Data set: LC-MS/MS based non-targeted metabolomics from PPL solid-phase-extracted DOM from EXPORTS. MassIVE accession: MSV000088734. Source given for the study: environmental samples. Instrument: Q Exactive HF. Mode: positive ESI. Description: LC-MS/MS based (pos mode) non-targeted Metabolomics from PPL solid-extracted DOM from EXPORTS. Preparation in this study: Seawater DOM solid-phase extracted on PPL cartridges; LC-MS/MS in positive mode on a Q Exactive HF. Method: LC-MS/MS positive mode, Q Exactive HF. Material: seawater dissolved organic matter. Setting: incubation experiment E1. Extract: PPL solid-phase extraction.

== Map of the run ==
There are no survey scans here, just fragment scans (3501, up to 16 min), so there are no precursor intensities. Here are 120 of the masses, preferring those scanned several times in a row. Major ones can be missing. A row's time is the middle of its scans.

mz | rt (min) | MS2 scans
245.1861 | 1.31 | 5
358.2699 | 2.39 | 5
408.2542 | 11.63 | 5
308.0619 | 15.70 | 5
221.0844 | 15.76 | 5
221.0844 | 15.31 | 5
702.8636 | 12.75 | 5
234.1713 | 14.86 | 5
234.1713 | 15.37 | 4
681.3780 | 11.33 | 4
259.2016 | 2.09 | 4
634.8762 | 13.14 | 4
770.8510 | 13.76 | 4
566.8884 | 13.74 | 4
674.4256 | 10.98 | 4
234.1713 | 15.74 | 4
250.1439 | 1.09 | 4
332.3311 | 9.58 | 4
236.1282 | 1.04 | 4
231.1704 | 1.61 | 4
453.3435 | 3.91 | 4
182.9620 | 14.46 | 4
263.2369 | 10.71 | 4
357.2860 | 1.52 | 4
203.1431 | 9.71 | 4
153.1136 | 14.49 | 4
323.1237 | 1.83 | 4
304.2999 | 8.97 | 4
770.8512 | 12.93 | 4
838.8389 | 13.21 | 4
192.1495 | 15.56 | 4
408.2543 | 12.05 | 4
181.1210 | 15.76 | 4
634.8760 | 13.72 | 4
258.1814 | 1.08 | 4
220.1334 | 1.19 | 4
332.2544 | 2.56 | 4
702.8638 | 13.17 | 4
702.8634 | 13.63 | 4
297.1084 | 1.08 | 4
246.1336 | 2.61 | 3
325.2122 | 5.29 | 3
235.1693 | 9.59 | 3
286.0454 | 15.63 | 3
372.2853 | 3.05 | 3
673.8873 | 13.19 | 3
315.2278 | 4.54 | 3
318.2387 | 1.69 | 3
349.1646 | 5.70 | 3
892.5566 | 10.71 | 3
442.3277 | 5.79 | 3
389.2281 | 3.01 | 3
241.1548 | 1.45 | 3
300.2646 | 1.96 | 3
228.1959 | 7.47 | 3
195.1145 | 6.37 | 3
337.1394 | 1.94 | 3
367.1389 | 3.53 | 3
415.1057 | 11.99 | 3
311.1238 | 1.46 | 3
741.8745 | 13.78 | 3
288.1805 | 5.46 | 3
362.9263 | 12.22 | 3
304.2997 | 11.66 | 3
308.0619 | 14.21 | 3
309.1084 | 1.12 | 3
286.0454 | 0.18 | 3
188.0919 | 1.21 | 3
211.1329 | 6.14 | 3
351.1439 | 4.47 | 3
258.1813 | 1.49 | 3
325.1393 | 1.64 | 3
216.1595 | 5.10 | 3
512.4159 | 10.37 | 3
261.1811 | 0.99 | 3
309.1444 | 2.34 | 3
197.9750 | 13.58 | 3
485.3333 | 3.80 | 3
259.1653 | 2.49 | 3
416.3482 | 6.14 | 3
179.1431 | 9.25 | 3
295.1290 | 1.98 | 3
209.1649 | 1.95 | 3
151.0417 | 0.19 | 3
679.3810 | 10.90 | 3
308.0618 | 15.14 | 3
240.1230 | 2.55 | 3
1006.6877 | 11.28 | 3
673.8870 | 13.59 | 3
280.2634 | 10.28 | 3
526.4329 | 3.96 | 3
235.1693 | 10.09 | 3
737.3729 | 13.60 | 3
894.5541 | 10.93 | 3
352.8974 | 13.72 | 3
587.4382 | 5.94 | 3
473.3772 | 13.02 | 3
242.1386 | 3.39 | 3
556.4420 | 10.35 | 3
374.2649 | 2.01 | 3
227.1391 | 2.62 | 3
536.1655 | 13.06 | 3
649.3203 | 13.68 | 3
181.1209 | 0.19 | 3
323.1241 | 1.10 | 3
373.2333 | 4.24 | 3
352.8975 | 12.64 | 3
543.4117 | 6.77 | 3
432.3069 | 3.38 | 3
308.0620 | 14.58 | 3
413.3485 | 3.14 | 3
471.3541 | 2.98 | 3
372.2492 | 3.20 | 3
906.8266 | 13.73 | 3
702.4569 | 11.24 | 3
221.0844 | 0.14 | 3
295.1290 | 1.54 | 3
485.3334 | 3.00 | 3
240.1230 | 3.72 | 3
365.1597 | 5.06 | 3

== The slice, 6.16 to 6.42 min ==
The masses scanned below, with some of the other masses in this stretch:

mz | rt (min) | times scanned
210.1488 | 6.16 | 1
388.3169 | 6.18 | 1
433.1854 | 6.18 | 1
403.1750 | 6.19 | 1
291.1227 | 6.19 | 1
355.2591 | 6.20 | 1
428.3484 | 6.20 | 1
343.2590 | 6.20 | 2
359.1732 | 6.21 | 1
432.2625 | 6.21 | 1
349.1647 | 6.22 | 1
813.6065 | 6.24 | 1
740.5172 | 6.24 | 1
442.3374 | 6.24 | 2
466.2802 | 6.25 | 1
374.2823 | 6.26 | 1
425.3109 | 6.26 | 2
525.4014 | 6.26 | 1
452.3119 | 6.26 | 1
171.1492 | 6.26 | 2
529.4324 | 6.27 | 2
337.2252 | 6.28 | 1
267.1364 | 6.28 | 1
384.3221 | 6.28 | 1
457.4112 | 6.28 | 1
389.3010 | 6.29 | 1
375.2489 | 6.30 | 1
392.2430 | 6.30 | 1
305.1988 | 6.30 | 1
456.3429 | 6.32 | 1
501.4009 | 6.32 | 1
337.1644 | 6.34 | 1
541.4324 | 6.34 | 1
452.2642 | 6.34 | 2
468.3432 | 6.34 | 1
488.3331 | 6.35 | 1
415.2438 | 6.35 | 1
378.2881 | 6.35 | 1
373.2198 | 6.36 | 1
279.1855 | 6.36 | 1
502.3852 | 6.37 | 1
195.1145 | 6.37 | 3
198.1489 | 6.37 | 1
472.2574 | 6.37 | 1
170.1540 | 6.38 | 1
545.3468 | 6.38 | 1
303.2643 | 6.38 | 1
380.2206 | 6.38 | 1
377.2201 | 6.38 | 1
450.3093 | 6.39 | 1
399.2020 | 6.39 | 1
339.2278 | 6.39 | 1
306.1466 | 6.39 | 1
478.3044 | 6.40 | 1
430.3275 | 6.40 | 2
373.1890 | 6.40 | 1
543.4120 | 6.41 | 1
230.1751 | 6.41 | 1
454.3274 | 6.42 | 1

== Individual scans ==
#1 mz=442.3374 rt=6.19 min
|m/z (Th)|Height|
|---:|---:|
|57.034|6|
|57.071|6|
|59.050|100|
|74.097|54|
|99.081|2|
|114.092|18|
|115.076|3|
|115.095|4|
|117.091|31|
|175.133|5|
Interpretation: Ion formula C21H48NO8+; adduct and structure open. Class: Organooxygen compounds.
Assigned peaks: 175.133: C9H19O3+; 117.091: C6H13O2+; 59.050: C3H7O+; 57.071: C4H9+; 57.034: C3H5O+

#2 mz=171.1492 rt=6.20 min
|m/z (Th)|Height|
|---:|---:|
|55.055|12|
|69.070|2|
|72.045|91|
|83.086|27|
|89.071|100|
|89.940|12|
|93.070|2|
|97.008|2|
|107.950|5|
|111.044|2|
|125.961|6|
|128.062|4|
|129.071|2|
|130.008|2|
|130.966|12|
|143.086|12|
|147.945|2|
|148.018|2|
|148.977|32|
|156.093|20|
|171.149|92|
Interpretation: Tentatively 3-Cyclohexyl-1,1-dimethylurea, CN(C)C(=O)NC1CCCCC1 (C9H18N2O, [M+H]+).
Chance of each structure for C9H18N2O [M+H]+: 3-Cyclohexyl-1,1-dimethylurea, CN(C)C(=O)NC1CCCCC1 55%; something else 45%
Assigned peaks: 171.149: precursor; 89.071: C3H9N2O+ (C6H10 lost); 83.086: C6H11+ (C3H8N2O lost); 72.045: C3H6NO+ (C6H13N lost); 55.055: C4H7+

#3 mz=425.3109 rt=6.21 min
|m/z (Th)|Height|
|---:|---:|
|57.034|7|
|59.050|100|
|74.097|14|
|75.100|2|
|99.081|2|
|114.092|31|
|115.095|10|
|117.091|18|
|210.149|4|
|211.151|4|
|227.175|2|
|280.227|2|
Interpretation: Likely PPG (7), CC(O)COC(C)COC(C)COC(C)COC(C)COC(C)COC(C)CO or a close isomer (C21H44O8, [M+H]+). Class: Organooxygen compounds.
Chance of each structure for C21H44O8 [M+H]+: PPG (7), CC(O)COC(C)COC(C)COC(C)COC(C)COC(C)COC(C)CO 48%; something else 52%
Assigned peaks: 117.091: C6H13O2+; 59.050: C3H7O+; 57.034: C3H5O+

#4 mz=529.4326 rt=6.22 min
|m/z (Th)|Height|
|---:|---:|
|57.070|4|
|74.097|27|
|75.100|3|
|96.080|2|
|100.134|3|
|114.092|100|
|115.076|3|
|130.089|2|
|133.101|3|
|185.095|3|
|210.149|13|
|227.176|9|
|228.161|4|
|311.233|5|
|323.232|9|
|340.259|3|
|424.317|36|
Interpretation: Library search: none. Ranked ion formulas (unconfirmed): C28H57N4O5+, score 0.13. Small ions: 114.092 C6H12NO+, 74.097 C4H12N+.

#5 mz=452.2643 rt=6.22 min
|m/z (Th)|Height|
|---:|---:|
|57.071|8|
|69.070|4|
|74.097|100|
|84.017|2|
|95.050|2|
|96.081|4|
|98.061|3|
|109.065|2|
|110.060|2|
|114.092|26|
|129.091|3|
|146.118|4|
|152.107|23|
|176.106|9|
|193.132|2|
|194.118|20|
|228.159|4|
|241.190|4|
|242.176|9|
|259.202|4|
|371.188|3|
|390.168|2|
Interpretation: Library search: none. No confident formula. Small ions: 114.092 C6H12NO+, 74.097 C4H12N+.

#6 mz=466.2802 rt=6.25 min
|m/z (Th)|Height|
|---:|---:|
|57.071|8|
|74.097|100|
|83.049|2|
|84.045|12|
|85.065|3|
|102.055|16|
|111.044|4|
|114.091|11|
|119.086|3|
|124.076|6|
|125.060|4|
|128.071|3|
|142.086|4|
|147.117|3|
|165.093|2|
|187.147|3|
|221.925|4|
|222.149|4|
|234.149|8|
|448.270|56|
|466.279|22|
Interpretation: Best ion formula, uncertain: C25H40NO7+.
Assigned peaks: 466.279: precursor; 448.270: C25H38NO6+ (H2O lost); 234.149: C14H20NO2+; 222.149: C13H20NO2+; 142.086: C7H12NO2+; 125.060: C7H9O2+; 124.076: C7H10NO+; 114.091: C6H12NO+; 102.055: C4H8NO2+; 84.045: C4H6NO+; 74.097: C4H12N+; 57.071: C4H9+

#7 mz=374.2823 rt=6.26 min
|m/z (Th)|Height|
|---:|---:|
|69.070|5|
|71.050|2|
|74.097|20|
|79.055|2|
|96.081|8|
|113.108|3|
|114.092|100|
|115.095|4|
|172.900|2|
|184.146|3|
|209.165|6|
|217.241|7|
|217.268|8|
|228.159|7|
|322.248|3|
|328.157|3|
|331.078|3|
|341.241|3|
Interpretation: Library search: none. Ranked ion formulas (unconfirmed): C21H41ClNO2+, score 0.13. Small ions: 114.092 C6H12NO+, 96.081 C6H10N+, 74.097 C4H12N+, 69.070 C5H9+.

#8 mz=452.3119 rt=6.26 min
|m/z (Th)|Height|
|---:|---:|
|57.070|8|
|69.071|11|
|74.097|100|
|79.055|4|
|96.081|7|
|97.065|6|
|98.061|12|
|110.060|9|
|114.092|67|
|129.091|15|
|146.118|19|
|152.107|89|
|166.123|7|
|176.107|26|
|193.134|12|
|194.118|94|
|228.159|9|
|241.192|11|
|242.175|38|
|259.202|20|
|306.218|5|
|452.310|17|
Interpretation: C24H42N3O5+; most likely C24H41N3O5 as [M+H]+. No structure assigned.
Assigned peaks: 452.310: precursor; 306.218: C17H28N3O2+; 259.202: C13H27N2O3+; 242.175: C13H24NO3+; 241.192: C13H25N2O2+; 194.118: C11H16NO2+; 193.134: C11H17N2O+; 176.107: C11H14NO+; 166.123: C10H16NO+; 152.107: C9H14NO+; 146.118: C7H16NO2+; 129.091: C7H13O2+; 114.092: C6H12NO+; 110.060: C6H8NO+; 98.061: C5H8NO+; 97.065: C6H9O+; 96.081: C6H10N+; 74.097: C4H12N+; 69.071: C5H9+; 57.070: C4H9+

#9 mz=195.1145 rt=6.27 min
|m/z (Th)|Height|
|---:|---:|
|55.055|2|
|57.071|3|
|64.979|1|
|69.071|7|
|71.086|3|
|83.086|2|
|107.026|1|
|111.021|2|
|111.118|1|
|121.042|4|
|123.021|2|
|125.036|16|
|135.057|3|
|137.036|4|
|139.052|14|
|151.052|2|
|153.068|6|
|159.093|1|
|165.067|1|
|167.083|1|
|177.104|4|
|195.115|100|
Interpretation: C8H20O3P+; most likely C8H19O3P as [M+H]+. No structure assigned. Class: Organic phosphonic acids and derivatives.
Chance of each structure for C8H19O3P [M+H]+: Octylphosphonic acid, CCCCCCCCP(=O)(O)O 27%; something else 73%
Assigned peaks: 195.115: precursor; 167.083: C6H16O3P+ (C2H4 lost); 153.068: C5H14O3P+ (C3H6 lost); 151.052: C5H12O3P+ (C3H8 lost); 139.052: C4H12O3P+ (C4H8 lost); 137.036: C4H10O3P+ (C4H10 lost); 125.036: C3H10O3P+ (C5H10 lost); 123.021: C3H8O3P+ (C5H12 lost); 111.021: C2H8O3P+ (C6H12 lost); 83.086: C6H11+; 71.086: C5H11+; 69.071: C5H9+; 57.071: C4H9+; 55.055: C4H7+

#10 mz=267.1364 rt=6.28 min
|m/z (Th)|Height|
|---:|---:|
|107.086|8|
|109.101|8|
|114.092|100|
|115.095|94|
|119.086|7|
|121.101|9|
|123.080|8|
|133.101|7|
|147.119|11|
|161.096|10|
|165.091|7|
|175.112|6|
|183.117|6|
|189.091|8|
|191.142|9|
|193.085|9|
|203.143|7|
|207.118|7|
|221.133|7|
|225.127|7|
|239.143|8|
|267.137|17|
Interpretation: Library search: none. No confident formula. Small ions: 161.096 C11H13O+, 133.101 C10H13+, 121.101 C9H13+, 119.086 C9H11+, 114.092 C6H12NO+, 109.101 C8H13+, 107.086 C8H11+.

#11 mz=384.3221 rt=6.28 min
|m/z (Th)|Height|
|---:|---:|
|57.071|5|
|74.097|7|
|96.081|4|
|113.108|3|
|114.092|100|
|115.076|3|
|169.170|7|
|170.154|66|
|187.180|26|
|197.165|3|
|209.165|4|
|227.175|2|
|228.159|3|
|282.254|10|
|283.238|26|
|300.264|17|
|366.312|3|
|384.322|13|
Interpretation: C21H42N3O3+; most likely C21H41N3O3 as [M+H]+. No structure assigned.
Assigned peaks: 384.322: precursor; 283.238: C16H31N2O2+; 282.254: C16H32N3O+; 209.165: C12H21N2O+; 187.180: C10H23N2O+; 170.154: C10H20NO+; 169.170: C10H21N2+; 114.092: C6H12NO+; 96.081: C6H10N+; 74.097: C4H12N+; 57.071: C4H9+

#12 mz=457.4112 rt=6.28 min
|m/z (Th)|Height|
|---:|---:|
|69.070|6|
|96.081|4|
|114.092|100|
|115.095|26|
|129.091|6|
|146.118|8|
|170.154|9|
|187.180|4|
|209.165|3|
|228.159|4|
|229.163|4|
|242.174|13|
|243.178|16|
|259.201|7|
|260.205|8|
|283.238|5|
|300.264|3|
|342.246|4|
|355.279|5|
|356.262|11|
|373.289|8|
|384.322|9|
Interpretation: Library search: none. Ranked ion formulas (unconfirmed): C25H53N4O3+, score 0.12. Small ions: 170.154 C10H20NO+, 146.118 C7H16NO2+, 129.091 C7H13O2+, 114.092 C6H12NO+, 69.070 C5H9+.

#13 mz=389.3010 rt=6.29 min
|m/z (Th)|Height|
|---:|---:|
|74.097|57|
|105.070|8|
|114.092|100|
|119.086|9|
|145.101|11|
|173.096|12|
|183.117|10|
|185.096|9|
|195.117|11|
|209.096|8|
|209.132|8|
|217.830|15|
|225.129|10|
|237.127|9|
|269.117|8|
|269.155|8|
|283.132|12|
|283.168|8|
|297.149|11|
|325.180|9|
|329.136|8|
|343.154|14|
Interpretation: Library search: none. Ranked ion formulas (unconfirmed): C20H41N2O5+, score 0.39. Small ions: 145.101 C11H13+, 119.086 C9H11+, 114.092 C6H12NO+, 105.070 C8H9+, 74.097 C4H12N+.

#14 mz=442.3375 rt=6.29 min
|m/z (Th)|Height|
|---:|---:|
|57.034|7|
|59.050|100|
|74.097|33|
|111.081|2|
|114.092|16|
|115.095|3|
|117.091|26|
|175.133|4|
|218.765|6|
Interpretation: Comes out with scan 3, and together they fit one molecule, C21H44O8, as [M+H]+ there and [M+NH4]+ here. That would make the ion C21H48NO8+.
Assigned peaks: 175.133: C9H19O3+; 117.091: C6H13O2+; 59.050: C3H7O+; 57.034: C3H5O+

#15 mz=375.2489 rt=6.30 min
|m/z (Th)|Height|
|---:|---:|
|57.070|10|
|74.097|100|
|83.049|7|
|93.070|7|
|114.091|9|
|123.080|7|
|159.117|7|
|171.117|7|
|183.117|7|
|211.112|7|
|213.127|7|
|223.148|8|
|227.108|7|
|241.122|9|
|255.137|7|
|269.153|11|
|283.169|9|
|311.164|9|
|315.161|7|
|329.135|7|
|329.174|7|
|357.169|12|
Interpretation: Best ion formula, uncertain: C18H35N2O6+. This ion alone may not settle the call.
Assigned peaks: 213.127: C15H17O+; 183.117: C14H15+; 171.117: C13H15+; 159.117: C12H15+; 123.080: C8H11O+; 114.091: C6H12NO+; 93.070: C7H9+; 83.049: C5H7O+; 74.097: C4H12N+; 57.070: C4H9+

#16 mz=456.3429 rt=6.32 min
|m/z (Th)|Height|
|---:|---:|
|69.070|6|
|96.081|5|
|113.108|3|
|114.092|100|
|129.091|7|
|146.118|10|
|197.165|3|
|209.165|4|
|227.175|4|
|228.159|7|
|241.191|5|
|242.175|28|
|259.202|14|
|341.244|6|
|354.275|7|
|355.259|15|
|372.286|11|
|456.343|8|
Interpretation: C24H46N3O5+; most likely C24H45N3O5 as [M+H]+. No structure assigned. Class: Fatty Acyls.
Assigned peaks: 456.343: precursor; 341.244: C18H33N2O4+; 259.202: C13H27N2O3+; 242.175: C13H24NO3+; 241.191: C13H25N2O2+; 228.159: C12H22NO3+; 227.175: C12H23N2O2+; 146.118: C7H16NO2+; 129.091: C7H13O2+; 114.092: C6H12NO+; 96.081: C6H10N+; 69.070: C5H9+

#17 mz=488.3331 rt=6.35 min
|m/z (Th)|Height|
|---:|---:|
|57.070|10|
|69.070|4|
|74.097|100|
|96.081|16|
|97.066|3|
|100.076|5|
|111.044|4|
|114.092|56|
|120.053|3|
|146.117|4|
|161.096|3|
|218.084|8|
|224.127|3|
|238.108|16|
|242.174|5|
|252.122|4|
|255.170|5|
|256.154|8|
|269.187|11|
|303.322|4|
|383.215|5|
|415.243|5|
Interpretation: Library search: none. No confident formula. Small ions: 114.092 C6H12NO+, 100.076 C5H10NO+, 96.081 C6H10N+, 74.097 C4H12N+, 57.070 C4H9+.

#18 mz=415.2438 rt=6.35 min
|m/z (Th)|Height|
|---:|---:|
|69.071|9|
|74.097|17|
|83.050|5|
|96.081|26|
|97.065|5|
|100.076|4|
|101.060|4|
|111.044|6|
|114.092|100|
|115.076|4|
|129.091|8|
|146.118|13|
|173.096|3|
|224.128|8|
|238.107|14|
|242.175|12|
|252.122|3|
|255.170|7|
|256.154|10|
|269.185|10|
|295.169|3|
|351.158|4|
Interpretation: C20H35N2O7+; most likely C20H34N2O7 as [M+H]+. No structure assigned. Class: Carboxylic acids and derivatives.
Assigned peaks: 256.154: C13H22NO4+; 242.175: C13H24NO3+; 224.128: C12H18NO3+; 146.118: C7H16NO2+; 129.091: C7H13O2+; 114.092: C6H12NO+; 111.044: C6H7O2+; 100.076: C5H10NO+; 97.065: C6H9O+; 96.081: C6H10N+; 83.050: C5H7O+; 74.097: C4H12N+; 69.071: C5H9+

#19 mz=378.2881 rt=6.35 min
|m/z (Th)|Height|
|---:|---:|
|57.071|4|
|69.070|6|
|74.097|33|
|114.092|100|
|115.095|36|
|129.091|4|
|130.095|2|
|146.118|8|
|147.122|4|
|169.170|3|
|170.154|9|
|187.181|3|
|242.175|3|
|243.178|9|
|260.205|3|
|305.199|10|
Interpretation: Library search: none. No confident formula. Small ions: 170.154 C10H20NO+, 146.118 C7H16NO2+, 114.092 C6H12NO+, 74.097 C4H12N+, 69.070 C5H9+.

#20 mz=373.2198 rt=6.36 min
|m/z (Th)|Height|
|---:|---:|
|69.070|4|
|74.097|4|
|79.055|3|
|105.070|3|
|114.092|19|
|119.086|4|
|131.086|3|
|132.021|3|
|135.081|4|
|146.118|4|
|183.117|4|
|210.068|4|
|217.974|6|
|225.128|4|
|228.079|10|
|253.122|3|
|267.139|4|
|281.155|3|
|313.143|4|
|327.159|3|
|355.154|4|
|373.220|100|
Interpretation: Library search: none. No confident formula. Small ions: 146.118 C7H16NO2+, 135.081 C9H11O+, 131.086 C10H11+, 119.086 C9H11+, 114.092 C6H12NO+, 105.070 C8H9+, 79.055 C6H7+, 74.097 C4H12N+, 69.070 C5H9+.

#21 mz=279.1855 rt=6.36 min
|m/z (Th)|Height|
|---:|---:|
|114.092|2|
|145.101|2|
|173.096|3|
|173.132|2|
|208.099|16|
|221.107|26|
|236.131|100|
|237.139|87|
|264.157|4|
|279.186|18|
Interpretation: C19H23N2+; most likely C19H22N2 as [M+H]+. No structure assigned.
Chance of each structure for C19H22N2 [M+H]+: CCN(c1ccc(-c2cc3ccccc3[nH]2)cc1)C(C)C (in silico) 10%; something else 90%
Assigned peaks: 279.186: precursor; 237.139: C16H17N2+ (C3H6 lost); 236.131: C16H16N2+•; 221.107: C15H13N2+ (C4H10 lost); 208.099: C14H12N2+•

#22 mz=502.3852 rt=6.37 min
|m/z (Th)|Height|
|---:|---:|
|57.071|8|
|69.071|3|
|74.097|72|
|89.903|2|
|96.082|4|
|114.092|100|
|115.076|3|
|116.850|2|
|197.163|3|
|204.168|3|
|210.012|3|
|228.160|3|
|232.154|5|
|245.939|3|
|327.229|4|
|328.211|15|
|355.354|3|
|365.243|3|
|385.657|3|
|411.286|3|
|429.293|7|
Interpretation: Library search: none. Ranked ion formulas (unconfirmed): C26H52N3O6+, score 0.31. Small ions: 114.092 C6H12NO+, 74.097 C4H12N+.

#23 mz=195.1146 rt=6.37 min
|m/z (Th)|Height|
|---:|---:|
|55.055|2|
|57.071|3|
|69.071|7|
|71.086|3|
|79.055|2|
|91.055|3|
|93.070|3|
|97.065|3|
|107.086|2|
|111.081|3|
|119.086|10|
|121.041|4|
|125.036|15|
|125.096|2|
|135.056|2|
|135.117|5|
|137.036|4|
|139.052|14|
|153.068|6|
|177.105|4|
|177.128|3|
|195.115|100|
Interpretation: C8H20O3P+; most likely C8H19O3P as [M+H]+. No structure assigned. Class: Organic phosphonic acids and derivatives.
Chance of each structure for C8H19O3P [M+H]+: Octylphosphonic acid, CCCCCCCCP(=O)(O)O 27%; something else 73%
Assigned peaks: 195.115: precursor; 153.068: C5H14O3P+ (C3H6 lost); 139.052: C4H12O3P+ (C4H8 lost); 137.036: C4H10O3P+ (C4H10 lost); 125.036: C3H10O3P+ (C5H10 lost); 107.086: C8H11+; 93.070: C7H9+; 91.055: C7H7+; 79.055: C6H7+; 71.086: C5H11+; 69.071: C5H9+; 57.071: C4H9+; 55.055: C4H7+

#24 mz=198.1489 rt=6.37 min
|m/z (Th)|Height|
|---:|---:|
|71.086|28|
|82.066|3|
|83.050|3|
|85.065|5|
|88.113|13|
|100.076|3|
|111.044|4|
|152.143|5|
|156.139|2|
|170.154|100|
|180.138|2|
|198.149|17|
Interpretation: Ion formula C11H20NO2+; adduct and structure open.
Assigned peaks: 198.149: precursor; 170.154: C10H20NO+ (CO lost); 152.143: C10H18N+ (CH2O2 lost); 88.113: C5H14N+; 85.065: C5H9O+; 71.086: C5H11+

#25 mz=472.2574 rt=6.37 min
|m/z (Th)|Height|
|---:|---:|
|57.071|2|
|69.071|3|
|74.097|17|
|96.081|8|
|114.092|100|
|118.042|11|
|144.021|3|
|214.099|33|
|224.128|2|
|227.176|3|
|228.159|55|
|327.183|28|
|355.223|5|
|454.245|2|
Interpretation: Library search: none. No confident formula. Small ions: 114.092 C6H12NO+, 96.081 C6H10N+, 74.097 C4H12N+.

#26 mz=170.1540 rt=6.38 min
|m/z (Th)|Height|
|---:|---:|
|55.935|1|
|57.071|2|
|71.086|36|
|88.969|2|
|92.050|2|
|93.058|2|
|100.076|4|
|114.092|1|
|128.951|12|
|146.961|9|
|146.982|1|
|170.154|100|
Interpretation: Ion formula C10H20NO+; adduct and structure open. May be an in-source fragment.
Assigned peaks: 170.154: precursor; 114.092: C6H12NO+ (C4H8 lost); 100.076: C5H10NO+ (C5H10 lost); 71.086: C5H11+ (C5H9NO lost); 57.071: C4H9+

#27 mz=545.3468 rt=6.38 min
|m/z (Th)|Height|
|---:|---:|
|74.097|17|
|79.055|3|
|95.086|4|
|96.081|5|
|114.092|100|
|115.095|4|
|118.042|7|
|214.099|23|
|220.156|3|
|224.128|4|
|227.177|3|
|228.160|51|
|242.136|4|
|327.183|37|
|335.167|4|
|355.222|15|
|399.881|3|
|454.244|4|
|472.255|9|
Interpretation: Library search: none. No confident formula. Small ions: 114.092 C6H12NO+, 96.081 C6H10N+, 74.097 C4H12N+.

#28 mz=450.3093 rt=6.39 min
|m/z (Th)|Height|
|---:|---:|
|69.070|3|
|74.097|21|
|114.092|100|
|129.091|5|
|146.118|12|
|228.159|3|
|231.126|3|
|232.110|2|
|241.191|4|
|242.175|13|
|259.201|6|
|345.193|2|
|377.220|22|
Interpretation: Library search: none. No confident formula. Small ions: 146.118 C7H16NO2+, 114.092 C6H12NO+, 74.097 C4H12N+.

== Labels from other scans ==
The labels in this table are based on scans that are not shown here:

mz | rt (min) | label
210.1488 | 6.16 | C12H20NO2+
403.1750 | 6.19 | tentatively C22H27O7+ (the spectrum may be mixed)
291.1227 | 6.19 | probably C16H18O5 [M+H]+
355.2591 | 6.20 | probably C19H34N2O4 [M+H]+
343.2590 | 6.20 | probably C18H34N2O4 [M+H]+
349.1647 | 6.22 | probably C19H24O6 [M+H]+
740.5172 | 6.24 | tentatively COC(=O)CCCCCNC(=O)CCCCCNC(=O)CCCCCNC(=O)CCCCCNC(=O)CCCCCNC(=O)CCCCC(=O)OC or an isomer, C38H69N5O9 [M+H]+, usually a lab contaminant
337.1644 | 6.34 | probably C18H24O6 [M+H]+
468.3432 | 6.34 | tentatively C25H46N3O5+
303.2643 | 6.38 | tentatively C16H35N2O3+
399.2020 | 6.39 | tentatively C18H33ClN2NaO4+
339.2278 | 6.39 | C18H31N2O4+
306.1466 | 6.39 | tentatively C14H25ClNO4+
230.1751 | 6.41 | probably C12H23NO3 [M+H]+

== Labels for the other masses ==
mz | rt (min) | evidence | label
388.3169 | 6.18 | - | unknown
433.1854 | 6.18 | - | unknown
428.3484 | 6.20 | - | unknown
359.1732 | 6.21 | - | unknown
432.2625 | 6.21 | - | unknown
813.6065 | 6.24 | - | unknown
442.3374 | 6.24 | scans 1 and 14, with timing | probably [M+NH4]+ of the molecule that gives 425.3109 (likely PPG (7) or an isomer), usually a lab contaminant
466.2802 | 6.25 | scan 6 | tentatively C25H40NO7+
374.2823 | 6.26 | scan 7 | unknown
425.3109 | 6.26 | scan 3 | likely PPG (7) or an isomer, C21H44O8 [M+H]+, usually a lab contaminant
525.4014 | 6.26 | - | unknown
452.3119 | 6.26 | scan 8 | probably C24H41N3O5 [M+H]+
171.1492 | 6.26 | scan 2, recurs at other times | tentatively 3-Cyclohexyl-1,1-dimethylurea, C9H18N2O [M+H]+ (perhaps background, or a peak's tail)
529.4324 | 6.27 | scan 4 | unknown
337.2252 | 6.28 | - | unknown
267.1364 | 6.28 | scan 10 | unknown
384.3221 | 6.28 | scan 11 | probably C21H41N3O3 [M+H]+
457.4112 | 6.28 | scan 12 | unknown
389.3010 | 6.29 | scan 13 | unknown
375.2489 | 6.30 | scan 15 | tentatively C18H35N2O6+
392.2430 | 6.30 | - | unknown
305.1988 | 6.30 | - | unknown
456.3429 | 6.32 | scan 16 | probably C24H45N3O5 [M+H]+
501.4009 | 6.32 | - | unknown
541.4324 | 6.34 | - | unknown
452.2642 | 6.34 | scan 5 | unknown
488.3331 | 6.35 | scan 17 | unknown
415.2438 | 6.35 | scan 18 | probably C20H34N2O7 [M+H]+
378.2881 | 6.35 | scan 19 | unknown
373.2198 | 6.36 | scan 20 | unknown
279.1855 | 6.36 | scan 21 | probably C19H22N2 [M+H]+
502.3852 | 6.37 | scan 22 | unknown
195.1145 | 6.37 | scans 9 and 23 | probably C8H19O3P [M+H]+
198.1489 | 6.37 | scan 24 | C11H20NO2+
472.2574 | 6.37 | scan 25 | unknown
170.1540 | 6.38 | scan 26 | C10H20NO+
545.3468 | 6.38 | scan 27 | unknown
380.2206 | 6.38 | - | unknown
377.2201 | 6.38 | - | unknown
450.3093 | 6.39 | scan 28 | unknown
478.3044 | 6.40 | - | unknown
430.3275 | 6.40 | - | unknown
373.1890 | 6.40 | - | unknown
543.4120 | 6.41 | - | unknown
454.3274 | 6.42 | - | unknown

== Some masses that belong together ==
- At 6.26 min, 2 masses probably come from one molecule, likely PPG (7) or an isomer (C21H44O8), usually a lab contaminant: 425.3109 [M+H]+ and 442.3374 [M+NH4]+.